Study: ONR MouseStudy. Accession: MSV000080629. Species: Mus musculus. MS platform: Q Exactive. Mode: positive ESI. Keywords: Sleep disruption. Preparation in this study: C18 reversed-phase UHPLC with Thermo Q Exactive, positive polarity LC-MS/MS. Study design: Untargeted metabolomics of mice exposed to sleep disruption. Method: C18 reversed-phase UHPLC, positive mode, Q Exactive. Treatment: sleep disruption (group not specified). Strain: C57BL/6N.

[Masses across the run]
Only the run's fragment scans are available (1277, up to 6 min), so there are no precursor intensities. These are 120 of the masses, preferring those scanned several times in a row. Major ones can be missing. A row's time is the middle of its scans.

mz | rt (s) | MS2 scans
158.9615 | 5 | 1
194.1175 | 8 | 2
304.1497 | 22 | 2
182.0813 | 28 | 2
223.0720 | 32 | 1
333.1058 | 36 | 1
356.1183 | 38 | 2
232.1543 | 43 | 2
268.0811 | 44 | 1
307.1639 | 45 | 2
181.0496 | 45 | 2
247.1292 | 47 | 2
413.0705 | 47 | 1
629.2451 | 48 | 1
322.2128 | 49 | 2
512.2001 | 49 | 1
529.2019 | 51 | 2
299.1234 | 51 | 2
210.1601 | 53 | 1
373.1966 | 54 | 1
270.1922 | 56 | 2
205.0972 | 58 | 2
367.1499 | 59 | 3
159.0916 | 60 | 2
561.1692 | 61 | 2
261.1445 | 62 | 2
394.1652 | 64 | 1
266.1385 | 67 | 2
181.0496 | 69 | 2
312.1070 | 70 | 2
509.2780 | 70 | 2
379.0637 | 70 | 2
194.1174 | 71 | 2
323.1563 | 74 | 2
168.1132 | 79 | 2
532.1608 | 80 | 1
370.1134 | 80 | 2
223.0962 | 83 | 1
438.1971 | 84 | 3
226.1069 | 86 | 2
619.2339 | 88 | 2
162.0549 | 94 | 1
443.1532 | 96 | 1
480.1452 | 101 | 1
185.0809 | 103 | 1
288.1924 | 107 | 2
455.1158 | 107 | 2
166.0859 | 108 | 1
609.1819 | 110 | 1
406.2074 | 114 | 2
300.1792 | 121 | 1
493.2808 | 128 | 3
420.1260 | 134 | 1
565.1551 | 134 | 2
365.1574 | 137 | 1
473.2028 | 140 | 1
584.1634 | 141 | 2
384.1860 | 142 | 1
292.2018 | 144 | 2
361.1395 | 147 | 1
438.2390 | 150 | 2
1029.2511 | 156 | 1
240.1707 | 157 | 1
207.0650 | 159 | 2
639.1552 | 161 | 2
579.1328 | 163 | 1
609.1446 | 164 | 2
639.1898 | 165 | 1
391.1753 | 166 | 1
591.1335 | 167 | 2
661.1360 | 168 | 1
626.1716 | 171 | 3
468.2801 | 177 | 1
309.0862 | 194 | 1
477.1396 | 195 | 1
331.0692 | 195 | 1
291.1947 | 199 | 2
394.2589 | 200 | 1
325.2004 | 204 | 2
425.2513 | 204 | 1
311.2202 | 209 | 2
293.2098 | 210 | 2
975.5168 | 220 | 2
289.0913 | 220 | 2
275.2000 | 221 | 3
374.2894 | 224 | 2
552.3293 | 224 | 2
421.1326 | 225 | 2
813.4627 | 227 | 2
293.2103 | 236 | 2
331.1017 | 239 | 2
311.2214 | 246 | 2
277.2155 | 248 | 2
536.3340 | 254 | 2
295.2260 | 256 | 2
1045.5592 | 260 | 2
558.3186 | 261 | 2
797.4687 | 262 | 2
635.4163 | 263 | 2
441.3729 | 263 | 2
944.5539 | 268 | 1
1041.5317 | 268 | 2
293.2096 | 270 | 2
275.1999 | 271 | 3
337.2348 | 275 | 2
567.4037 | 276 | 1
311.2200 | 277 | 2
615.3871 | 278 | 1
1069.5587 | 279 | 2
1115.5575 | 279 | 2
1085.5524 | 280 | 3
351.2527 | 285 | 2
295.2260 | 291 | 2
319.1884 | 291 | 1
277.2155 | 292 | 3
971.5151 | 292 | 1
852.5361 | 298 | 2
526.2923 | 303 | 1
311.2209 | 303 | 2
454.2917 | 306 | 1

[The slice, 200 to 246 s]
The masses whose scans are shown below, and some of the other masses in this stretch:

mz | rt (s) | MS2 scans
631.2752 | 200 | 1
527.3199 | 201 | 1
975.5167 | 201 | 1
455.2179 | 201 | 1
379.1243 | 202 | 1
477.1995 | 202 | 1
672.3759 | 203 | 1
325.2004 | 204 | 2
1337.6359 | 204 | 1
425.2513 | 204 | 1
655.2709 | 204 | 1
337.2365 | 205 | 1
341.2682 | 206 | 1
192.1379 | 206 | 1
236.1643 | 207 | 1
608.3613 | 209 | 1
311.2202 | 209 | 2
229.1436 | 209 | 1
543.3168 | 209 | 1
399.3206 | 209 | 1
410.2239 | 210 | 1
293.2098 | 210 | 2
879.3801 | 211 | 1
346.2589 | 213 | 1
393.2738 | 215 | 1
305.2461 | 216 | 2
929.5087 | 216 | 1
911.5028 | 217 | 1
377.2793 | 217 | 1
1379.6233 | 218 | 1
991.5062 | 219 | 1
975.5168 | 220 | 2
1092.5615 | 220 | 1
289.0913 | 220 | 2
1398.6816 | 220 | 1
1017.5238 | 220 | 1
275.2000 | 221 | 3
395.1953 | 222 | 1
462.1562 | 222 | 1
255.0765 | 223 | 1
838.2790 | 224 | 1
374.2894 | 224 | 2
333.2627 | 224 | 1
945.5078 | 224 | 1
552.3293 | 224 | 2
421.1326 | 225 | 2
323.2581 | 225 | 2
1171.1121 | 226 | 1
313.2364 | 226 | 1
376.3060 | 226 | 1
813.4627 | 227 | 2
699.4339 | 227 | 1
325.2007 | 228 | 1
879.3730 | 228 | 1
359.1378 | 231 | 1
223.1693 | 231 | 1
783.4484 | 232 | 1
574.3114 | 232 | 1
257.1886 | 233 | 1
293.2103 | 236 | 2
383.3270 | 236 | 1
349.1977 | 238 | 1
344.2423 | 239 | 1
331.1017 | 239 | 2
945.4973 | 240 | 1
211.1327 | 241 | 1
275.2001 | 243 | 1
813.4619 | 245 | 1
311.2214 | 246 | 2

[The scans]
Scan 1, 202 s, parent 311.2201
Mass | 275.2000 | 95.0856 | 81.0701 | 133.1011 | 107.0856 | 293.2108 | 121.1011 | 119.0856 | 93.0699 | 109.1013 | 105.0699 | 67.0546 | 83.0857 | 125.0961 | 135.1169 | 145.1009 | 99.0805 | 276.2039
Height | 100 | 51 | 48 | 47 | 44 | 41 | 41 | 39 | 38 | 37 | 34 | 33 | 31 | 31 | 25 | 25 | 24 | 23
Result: Peaks explained: 275.2000 C18H27O2+, 95.0856 C7H11+. The ion is C18H31O4+. Estimated probability 1.00.

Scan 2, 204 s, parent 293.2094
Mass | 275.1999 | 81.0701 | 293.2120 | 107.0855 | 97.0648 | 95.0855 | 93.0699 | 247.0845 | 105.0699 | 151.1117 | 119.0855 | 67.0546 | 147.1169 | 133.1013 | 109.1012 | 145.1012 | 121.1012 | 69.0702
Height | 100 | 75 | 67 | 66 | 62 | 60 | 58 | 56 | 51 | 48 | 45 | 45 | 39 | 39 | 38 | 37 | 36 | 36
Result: The ion is C18H29O3+. Estimated probability 1.00. Class: Fatty Acyls.

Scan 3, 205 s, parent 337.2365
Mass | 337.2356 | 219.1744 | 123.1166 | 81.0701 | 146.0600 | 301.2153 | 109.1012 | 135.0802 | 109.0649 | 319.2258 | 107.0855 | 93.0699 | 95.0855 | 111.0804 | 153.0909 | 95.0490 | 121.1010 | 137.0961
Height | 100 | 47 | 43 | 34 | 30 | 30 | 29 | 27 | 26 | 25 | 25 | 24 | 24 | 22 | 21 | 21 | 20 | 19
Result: Fragment formulas: 219.1744 C15H23O+, 123.1166 C9H15+. Ion C20H33O4+, likely [M+H]+ of C20H32O4; structure open. Estimated probability 0.86.

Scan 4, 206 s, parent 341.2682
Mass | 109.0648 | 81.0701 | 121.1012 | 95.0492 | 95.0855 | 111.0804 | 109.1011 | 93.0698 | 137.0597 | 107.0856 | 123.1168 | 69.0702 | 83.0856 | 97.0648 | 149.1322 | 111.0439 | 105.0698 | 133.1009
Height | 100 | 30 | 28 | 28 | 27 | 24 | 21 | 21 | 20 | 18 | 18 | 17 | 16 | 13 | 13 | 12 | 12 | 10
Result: The ion is C20H37O4+. Estimated probability 1.00.

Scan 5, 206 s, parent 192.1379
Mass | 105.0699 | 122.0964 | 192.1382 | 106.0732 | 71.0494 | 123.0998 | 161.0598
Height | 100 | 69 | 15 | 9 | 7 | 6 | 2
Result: Peaks explained: 122.0964 C8H12N+, 105.0699 C8H9+, 71.0494 C4H7O+. Ion C12H18NO+, likely [M+H]+ of C12H17NO; structure open. Estimated probability 0.99.
Possible structures for C12H17NO [M+H]+ (probability):
- 0.24 N-Phenethylisobutyramide, CC(C)C(=O)NCCc1ccccc1
- 0.13 C4 0 N-Acyl 2-phenylethylamine, CCCC(=O)NCCc1ccccc1
- 0.63 other

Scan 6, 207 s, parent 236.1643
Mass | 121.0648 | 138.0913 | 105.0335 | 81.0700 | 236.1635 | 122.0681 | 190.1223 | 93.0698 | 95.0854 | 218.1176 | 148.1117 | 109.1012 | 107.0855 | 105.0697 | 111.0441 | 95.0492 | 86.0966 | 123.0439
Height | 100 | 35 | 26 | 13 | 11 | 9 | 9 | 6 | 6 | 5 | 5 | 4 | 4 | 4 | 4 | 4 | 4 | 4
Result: Fragment formulas: 138.0913 C8H12NO+, 121.0648 C8H9O+, 105.0335 C7H5O+. C14H21NO2, [M+H]+, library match (level 2). SMILES CCCCCC(=O)NCCc1ccc(O)cc1 Regioisomers cannot be ruled out by MS2.

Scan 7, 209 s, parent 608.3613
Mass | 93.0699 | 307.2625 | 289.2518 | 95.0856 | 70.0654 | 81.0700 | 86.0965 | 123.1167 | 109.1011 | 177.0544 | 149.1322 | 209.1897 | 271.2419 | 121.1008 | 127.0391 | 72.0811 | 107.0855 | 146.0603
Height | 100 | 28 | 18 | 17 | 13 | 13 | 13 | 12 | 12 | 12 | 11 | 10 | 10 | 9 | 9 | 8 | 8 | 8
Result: Ion C29H54NO12+, likely [M+NH4]+ of C29H50O12; structure open. This scan alone may not settle the call. Estimated probability 0.87.

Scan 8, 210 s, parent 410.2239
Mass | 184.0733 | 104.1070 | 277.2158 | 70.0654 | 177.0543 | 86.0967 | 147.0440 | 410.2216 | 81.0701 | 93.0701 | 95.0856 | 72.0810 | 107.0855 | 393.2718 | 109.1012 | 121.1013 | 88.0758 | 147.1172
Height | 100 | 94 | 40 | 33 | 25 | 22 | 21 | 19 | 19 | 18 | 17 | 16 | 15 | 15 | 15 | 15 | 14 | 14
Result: Low-mass fragments fit 104.1070 C5H14NO+, 93.0701 C7H9+, 86.0967 C5H12N+, 81.0701 C6H9+, 70.0654 C4H8N+. Formula: undetermined. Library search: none.

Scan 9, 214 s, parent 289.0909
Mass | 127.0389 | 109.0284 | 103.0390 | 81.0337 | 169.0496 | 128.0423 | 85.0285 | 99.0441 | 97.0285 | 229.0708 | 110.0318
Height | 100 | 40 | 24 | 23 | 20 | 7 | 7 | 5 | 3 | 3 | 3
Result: The ion is C12H17O8+. Estimated probability 1.00.

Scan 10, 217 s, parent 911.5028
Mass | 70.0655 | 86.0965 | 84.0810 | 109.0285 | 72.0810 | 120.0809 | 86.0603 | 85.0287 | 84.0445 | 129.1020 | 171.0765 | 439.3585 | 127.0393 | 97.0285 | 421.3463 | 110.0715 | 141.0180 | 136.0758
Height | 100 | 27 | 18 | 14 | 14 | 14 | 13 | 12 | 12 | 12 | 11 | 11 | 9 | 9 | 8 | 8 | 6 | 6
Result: Low-mass fragments fit 120.0809 C8H10N+, 86.0965 C5H12N+, 84.0810 C5H10N+, 72.0810 C4H10N+, 70.0655 C4H8N+. Formula: undetermined. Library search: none.

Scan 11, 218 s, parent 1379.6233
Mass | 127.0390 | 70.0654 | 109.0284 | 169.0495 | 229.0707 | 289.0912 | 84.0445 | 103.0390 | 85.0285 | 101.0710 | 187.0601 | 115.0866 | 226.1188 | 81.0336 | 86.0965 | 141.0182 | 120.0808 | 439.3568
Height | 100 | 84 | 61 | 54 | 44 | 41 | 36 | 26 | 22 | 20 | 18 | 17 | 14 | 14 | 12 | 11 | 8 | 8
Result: Low-mass fragments fit 103.0390 C4H7O3+, 101.0710 C4H9N2O+, 85.0285 C4H5O2+, 84.0445 C4H6NO+, 70.0654 C4H8N+. Formula: undetermined. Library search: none.

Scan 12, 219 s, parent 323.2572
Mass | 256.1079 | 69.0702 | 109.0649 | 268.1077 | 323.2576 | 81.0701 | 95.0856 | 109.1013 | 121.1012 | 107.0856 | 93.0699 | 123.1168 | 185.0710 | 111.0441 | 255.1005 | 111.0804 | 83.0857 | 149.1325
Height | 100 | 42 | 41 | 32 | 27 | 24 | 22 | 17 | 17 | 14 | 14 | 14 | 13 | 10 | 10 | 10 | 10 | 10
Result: Peaks explained: 109.0649 C7H9O+, 81.0701 C6H9+, 69.0702 C5H9+. The ion is C20H35O3+. Estimated probability 1.00.

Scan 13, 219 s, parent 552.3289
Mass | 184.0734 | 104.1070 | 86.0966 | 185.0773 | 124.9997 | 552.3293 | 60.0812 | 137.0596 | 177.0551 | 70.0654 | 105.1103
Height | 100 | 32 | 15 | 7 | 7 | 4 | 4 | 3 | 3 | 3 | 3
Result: Peaks explained: 184.0734 C5H15NO4P+, 124.9997 C2H6O4P+, 104.1070 C5H14NO+, 86.0966 C5H12N+. Tentatively the lipid LPC 18:2;O2 (C26H50NO9P, [M+H]+). Estimated probability 0.90.

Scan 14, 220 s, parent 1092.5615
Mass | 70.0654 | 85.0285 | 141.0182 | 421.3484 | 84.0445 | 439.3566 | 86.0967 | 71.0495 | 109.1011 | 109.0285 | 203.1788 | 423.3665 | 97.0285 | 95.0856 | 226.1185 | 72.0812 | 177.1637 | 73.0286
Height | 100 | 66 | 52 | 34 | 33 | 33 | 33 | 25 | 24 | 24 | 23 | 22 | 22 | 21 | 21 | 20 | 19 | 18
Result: Assigned product ions: 421.3484 C30H45O+, 141.0182 C6H5O4+, 85.0285 C4H5O2+. Ion formula probably C52H86NO23+. Estimated probability 0.56.

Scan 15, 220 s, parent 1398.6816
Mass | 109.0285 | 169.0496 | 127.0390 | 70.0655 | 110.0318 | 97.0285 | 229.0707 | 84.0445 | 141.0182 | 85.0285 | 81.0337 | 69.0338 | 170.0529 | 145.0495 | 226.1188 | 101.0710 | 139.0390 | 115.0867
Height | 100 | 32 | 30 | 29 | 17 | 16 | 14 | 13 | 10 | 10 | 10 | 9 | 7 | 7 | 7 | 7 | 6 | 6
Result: Low-mass fragments fit 101.0710 C4H9N2O+, 85.0285 C4H5O2+, 84.0445 C4H6NO+, 70.0655 C4H8N+, 69.0338 C4H5O+. Formula: undetermined. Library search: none.

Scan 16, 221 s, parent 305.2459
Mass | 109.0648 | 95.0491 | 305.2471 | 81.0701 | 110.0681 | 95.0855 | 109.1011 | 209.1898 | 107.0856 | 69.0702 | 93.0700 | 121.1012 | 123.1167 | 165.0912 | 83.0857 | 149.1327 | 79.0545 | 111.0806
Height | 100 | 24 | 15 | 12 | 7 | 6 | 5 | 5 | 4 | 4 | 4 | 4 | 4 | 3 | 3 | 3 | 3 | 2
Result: Fragment formulas: 109.0648 C7H9O+, 95.0491 C6H7O+, 81.0701 C6H9+. Ion formula probably C20H33O2+. Estimated probability 0.85.

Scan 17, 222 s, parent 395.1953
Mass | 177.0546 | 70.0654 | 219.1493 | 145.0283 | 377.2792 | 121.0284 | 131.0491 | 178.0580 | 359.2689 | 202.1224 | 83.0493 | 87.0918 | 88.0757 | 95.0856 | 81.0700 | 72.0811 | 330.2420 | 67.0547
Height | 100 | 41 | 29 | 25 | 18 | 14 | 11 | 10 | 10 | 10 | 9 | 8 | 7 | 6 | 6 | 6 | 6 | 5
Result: Fragment formulas: 219.1493 C13H19N2O+, 177.0546 C10H9O3+, 70.0654 C4H8N+. Ion C23H27N2O4+, likely [M+H]+ of C23H26N2O4; structure open. Estimated probability 0.97.
Possible structures for C23H26N2O4 [M+H]+ (probability):
- 0.11 COc1cc(C=CC(=O)NCCCCNC(=O)C=Cc2ccccc2)ccc1O (in silico)
- 0.06 COc1cc(C=CC(=O)N(CCCCN)C(=O)C=Cc2ccccc2)ccc1O (in silico)
- 0.83 other

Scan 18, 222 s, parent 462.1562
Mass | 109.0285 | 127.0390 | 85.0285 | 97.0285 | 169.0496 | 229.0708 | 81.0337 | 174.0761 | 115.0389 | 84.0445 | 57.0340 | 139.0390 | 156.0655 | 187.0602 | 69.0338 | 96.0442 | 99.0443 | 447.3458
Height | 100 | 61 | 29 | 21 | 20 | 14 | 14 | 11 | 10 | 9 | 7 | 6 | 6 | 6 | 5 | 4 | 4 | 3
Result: Low-mass fragments fit 115.0389 C5H7O3+, 85.0285 C4H5O2+, 84.0445 C4H6NO+, 81.0337 C5H5O+, 57.0340 C3H5O+. Ranked ion formulas (unconfirmed): C26H24NO7+, score 0.12. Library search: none.

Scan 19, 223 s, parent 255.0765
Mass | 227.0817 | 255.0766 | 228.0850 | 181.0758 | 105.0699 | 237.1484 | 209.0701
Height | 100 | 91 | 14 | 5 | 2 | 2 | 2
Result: Fragments: 227.0817 C13H11N2O2+, 181.0758 C12H9N2+. Ion C14H11N2O3+, likely [M+H]+ of C14H10N2O3; structure open. Estimated probability 0.99.
Possible structures for C14H10N2O3 [M+H]+ (probability):
- 0.29 9H-Pyrido(3,4-b)indole-3-carboxylic acid, 1-acetyl-, CC(=O)c1nc(C(=O)O)cc2c1[nH]c1ccccc12
- 0.04 5-methyl-4-oxo-1H-1,10-phenanthroline-2-carboxylic acid, Cc1cc2cccnc2c2[nH]c(C(=O)O)cc(=O)c12
- 0.67 other

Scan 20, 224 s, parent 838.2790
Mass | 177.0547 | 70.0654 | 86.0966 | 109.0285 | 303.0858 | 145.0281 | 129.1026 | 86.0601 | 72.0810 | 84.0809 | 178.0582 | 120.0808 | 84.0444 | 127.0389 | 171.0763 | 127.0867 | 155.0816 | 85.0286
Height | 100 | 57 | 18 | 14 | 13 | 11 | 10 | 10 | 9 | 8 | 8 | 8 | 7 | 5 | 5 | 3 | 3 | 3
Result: Low-mass fragments fit 129.1026 C6H13N2O+, 86.0966 C5H12N+, 86.0601 C4H8NO+, 72.0810 C4H10N+, 70.0654 C4H8N+. Formula: undetermined. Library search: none.

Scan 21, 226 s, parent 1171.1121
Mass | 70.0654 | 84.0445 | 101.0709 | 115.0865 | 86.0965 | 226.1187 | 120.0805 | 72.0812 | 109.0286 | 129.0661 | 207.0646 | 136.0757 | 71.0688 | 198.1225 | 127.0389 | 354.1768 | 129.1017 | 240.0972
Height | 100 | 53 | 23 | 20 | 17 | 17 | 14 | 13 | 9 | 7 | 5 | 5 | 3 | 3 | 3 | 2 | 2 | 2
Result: Low-mass fragments fit 115.0865 C5H11N2O+, 101.0709 C4H9N2O+, 86.0965 C5H12N+, 84.0445 C4H6NO+, 70.0654 C4H8N+. Formula: undetermined. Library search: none.

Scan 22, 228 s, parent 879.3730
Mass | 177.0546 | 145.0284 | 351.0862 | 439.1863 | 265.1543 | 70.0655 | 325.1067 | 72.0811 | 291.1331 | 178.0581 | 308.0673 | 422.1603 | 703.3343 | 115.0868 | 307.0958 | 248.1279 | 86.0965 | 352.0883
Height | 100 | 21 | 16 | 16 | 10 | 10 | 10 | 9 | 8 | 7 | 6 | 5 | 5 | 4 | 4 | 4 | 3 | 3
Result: Peaks explained: 439.1863 C24H27N2O6+, 177.0546 C10H9O3+, 145.0284 C9H5O2+. Ion C48H55N4O12+, likely [M+H]+ of C48H54N4O12; structure open. Estimated probability 0.88.

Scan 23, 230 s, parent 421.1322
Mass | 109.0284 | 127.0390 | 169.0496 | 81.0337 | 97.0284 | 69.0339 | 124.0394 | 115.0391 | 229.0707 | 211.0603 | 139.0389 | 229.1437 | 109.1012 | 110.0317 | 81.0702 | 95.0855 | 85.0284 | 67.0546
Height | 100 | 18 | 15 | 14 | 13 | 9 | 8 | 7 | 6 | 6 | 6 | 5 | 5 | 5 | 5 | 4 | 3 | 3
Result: Assigned product ions: 169.0496 C8H9O4+, 127.0390 C6H7O3+, 109.0284 C6H5O2+, 97.0284 C5H5O2+, 81.0337 C5H5O+, 69.0339 C4H5O+. The ion is C17H25O12+. Estimated probability 0.93.
Possible structures for C17H24O12 [M+H]+ (probability):
- 0.06 CC(=O)OCC1OC(OCCC(=O)O)C(OC(C)=O)C(OC(C)=O)C1OC(C)=O
- 0.05 COC(=O)COC1OC(COC(C)=O)C(OC(C)=O)C(OC(C)=O)C1OC(C)=O
- 0.89 other

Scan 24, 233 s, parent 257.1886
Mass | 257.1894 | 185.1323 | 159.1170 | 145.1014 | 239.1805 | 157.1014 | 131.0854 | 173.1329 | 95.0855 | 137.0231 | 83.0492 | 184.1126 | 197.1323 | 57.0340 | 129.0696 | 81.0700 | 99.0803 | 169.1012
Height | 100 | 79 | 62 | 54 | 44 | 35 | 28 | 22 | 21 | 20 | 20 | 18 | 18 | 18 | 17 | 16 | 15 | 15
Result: Fragment formulas: 185.1323 C14H17+, 159.1170 C12H15+, 145.1014 C11H13+. The ion is C18H25O+. Estimated probability 1.00.

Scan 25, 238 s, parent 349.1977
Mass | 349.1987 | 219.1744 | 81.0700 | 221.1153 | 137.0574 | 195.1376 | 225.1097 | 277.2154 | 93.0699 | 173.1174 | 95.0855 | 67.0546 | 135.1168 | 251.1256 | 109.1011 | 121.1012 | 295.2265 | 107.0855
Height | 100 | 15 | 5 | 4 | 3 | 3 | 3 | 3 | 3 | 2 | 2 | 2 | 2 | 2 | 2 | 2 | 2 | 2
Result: Ion C18H30NaO5+, likely [M+Na]+ of C18H30O5; structure open. Estimated probability 0.92.

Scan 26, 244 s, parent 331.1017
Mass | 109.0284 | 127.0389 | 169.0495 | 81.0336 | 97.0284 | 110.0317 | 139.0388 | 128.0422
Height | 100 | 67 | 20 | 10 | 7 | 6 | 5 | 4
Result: The ion is C14H19O9+. Estimated probability 1.00.
Possible structures for C14H20O10 [M+H-H2O]+ (probability):
- 0.18 CC(=O)OCC1OC(O)C(OC(C)=O)C(OC(C)=O)C1OC(C)=O
- 0.82 other

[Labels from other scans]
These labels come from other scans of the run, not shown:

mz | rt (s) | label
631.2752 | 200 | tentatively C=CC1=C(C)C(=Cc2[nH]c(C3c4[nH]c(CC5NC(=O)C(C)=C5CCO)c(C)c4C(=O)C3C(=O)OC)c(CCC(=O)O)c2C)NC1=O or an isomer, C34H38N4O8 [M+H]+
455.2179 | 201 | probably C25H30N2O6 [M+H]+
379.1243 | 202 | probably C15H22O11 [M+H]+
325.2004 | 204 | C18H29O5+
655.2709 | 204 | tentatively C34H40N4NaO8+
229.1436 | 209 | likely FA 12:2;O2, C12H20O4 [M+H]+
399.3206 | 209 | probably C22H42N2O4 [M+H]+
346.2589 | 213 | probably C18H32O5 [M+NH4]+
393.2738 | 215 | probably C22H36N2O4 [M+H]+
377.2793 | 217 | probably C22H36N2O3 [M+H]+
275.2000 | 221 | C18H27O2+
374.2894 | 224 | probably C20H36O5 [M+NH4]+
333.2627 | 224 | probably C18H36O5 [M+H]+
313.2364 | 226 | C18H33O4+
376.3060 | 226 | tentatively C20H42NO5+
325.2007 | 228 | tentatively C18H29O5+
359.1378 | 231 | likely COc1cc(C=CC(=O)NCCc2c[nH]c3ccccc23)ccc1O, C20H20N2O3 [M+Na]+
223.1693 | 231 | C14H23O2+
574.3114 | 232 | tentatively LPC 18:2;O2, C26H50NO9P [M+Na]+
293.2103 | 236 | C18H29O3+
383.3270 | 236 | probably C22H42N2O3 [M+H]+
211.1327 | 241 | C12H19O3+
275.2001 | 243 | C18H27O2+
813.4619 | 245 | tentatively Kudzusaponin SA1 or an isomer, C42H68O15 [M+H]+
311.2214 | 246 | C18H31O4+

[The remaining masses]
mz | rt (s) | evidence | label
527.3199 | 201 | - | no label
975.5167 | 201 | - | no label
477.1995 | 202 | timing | probably [M+Na]+ of the molecule that gives 455.2179 (C25H30N2O6)
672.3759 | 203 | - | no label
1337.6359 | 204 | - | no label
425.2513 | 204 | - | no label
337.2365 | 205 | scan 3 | probably C20H32O4 [M+H]+
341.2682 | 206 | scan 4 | C20H37O4+
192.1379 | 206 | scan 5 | probably C12H17NO [M+H]+
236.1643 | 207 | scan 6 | putatively CCCCCC(=O)NCCc1ccc(O)cc1, C14H21NO2 [M+H]+
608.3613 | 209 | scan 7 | probably C29H50O12 [M+NH4]+
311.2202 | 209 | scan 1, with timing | probably [M+H-H2O]+ of the molecule that gives 346.2589 (C18H32O5)
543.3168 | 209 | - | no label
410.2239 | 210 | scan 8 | no label
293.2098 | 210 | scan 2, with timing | probably [M+H-2H2O]+ of the molecule that gives 346.2589 (C18H32O5)
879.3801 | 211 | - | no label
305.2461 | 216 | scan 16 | tentatively C20H33O2+
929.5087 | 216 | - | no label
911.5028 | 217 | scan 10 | no label
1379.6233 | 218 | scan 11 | no label
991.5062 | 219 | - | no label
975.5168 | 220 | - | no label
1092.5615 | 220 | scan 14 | tentatively C52H86NO23+
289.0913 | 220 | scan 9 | C12H17O8+
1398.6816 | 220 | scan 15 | no label
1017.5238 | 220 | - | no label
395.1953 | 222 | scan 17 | probably C23H26N2O4 [M+H]+
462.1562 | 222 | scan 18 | no label
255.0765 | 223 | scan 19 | probably C14H10N2O3 [M+H]+
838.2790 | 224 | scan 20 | no label
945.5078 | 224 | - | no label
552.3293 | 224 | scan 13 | tentatively LPC 18:2;O2, C26H50NO9P [M+H]+
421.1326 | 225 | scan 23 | C17H25O12+
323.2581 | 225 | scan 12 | C20H35O3+
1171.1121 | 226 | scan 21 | no label
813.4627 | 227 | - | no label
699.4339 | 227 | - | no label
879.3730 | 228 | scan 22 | probably C48H54N4O12 [M+H]+
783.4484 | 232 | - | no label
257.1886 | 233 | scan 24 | C18H25O+
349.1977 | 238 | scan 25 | probably C18H30O5 [M+Na]+
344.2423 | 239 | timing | probably [M+NH4]+ of the molecule that gives 349.1977 (C18H30O5)
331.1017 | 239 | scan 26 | C14H19O9+
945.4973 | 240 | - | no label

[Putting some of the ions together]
- At 201 s, 2 masses probably come from one molecule, C25H30N2O6: 455.2179 [M+H]+ and 477.1995 [M+Na]+.
- At 213 s, 3 masses probably come from one molecule, C18H32O5: 346.2589 [M+NH4]+, 311.2202 [M+H-H2O]+ and 293.2098 [M+H-2H2O]+.
- At 238 s, 2 masses probably come from one molecule, C18H30O5: 349.1977 [M+Na]+ and 344.2423 [M+NH4]+.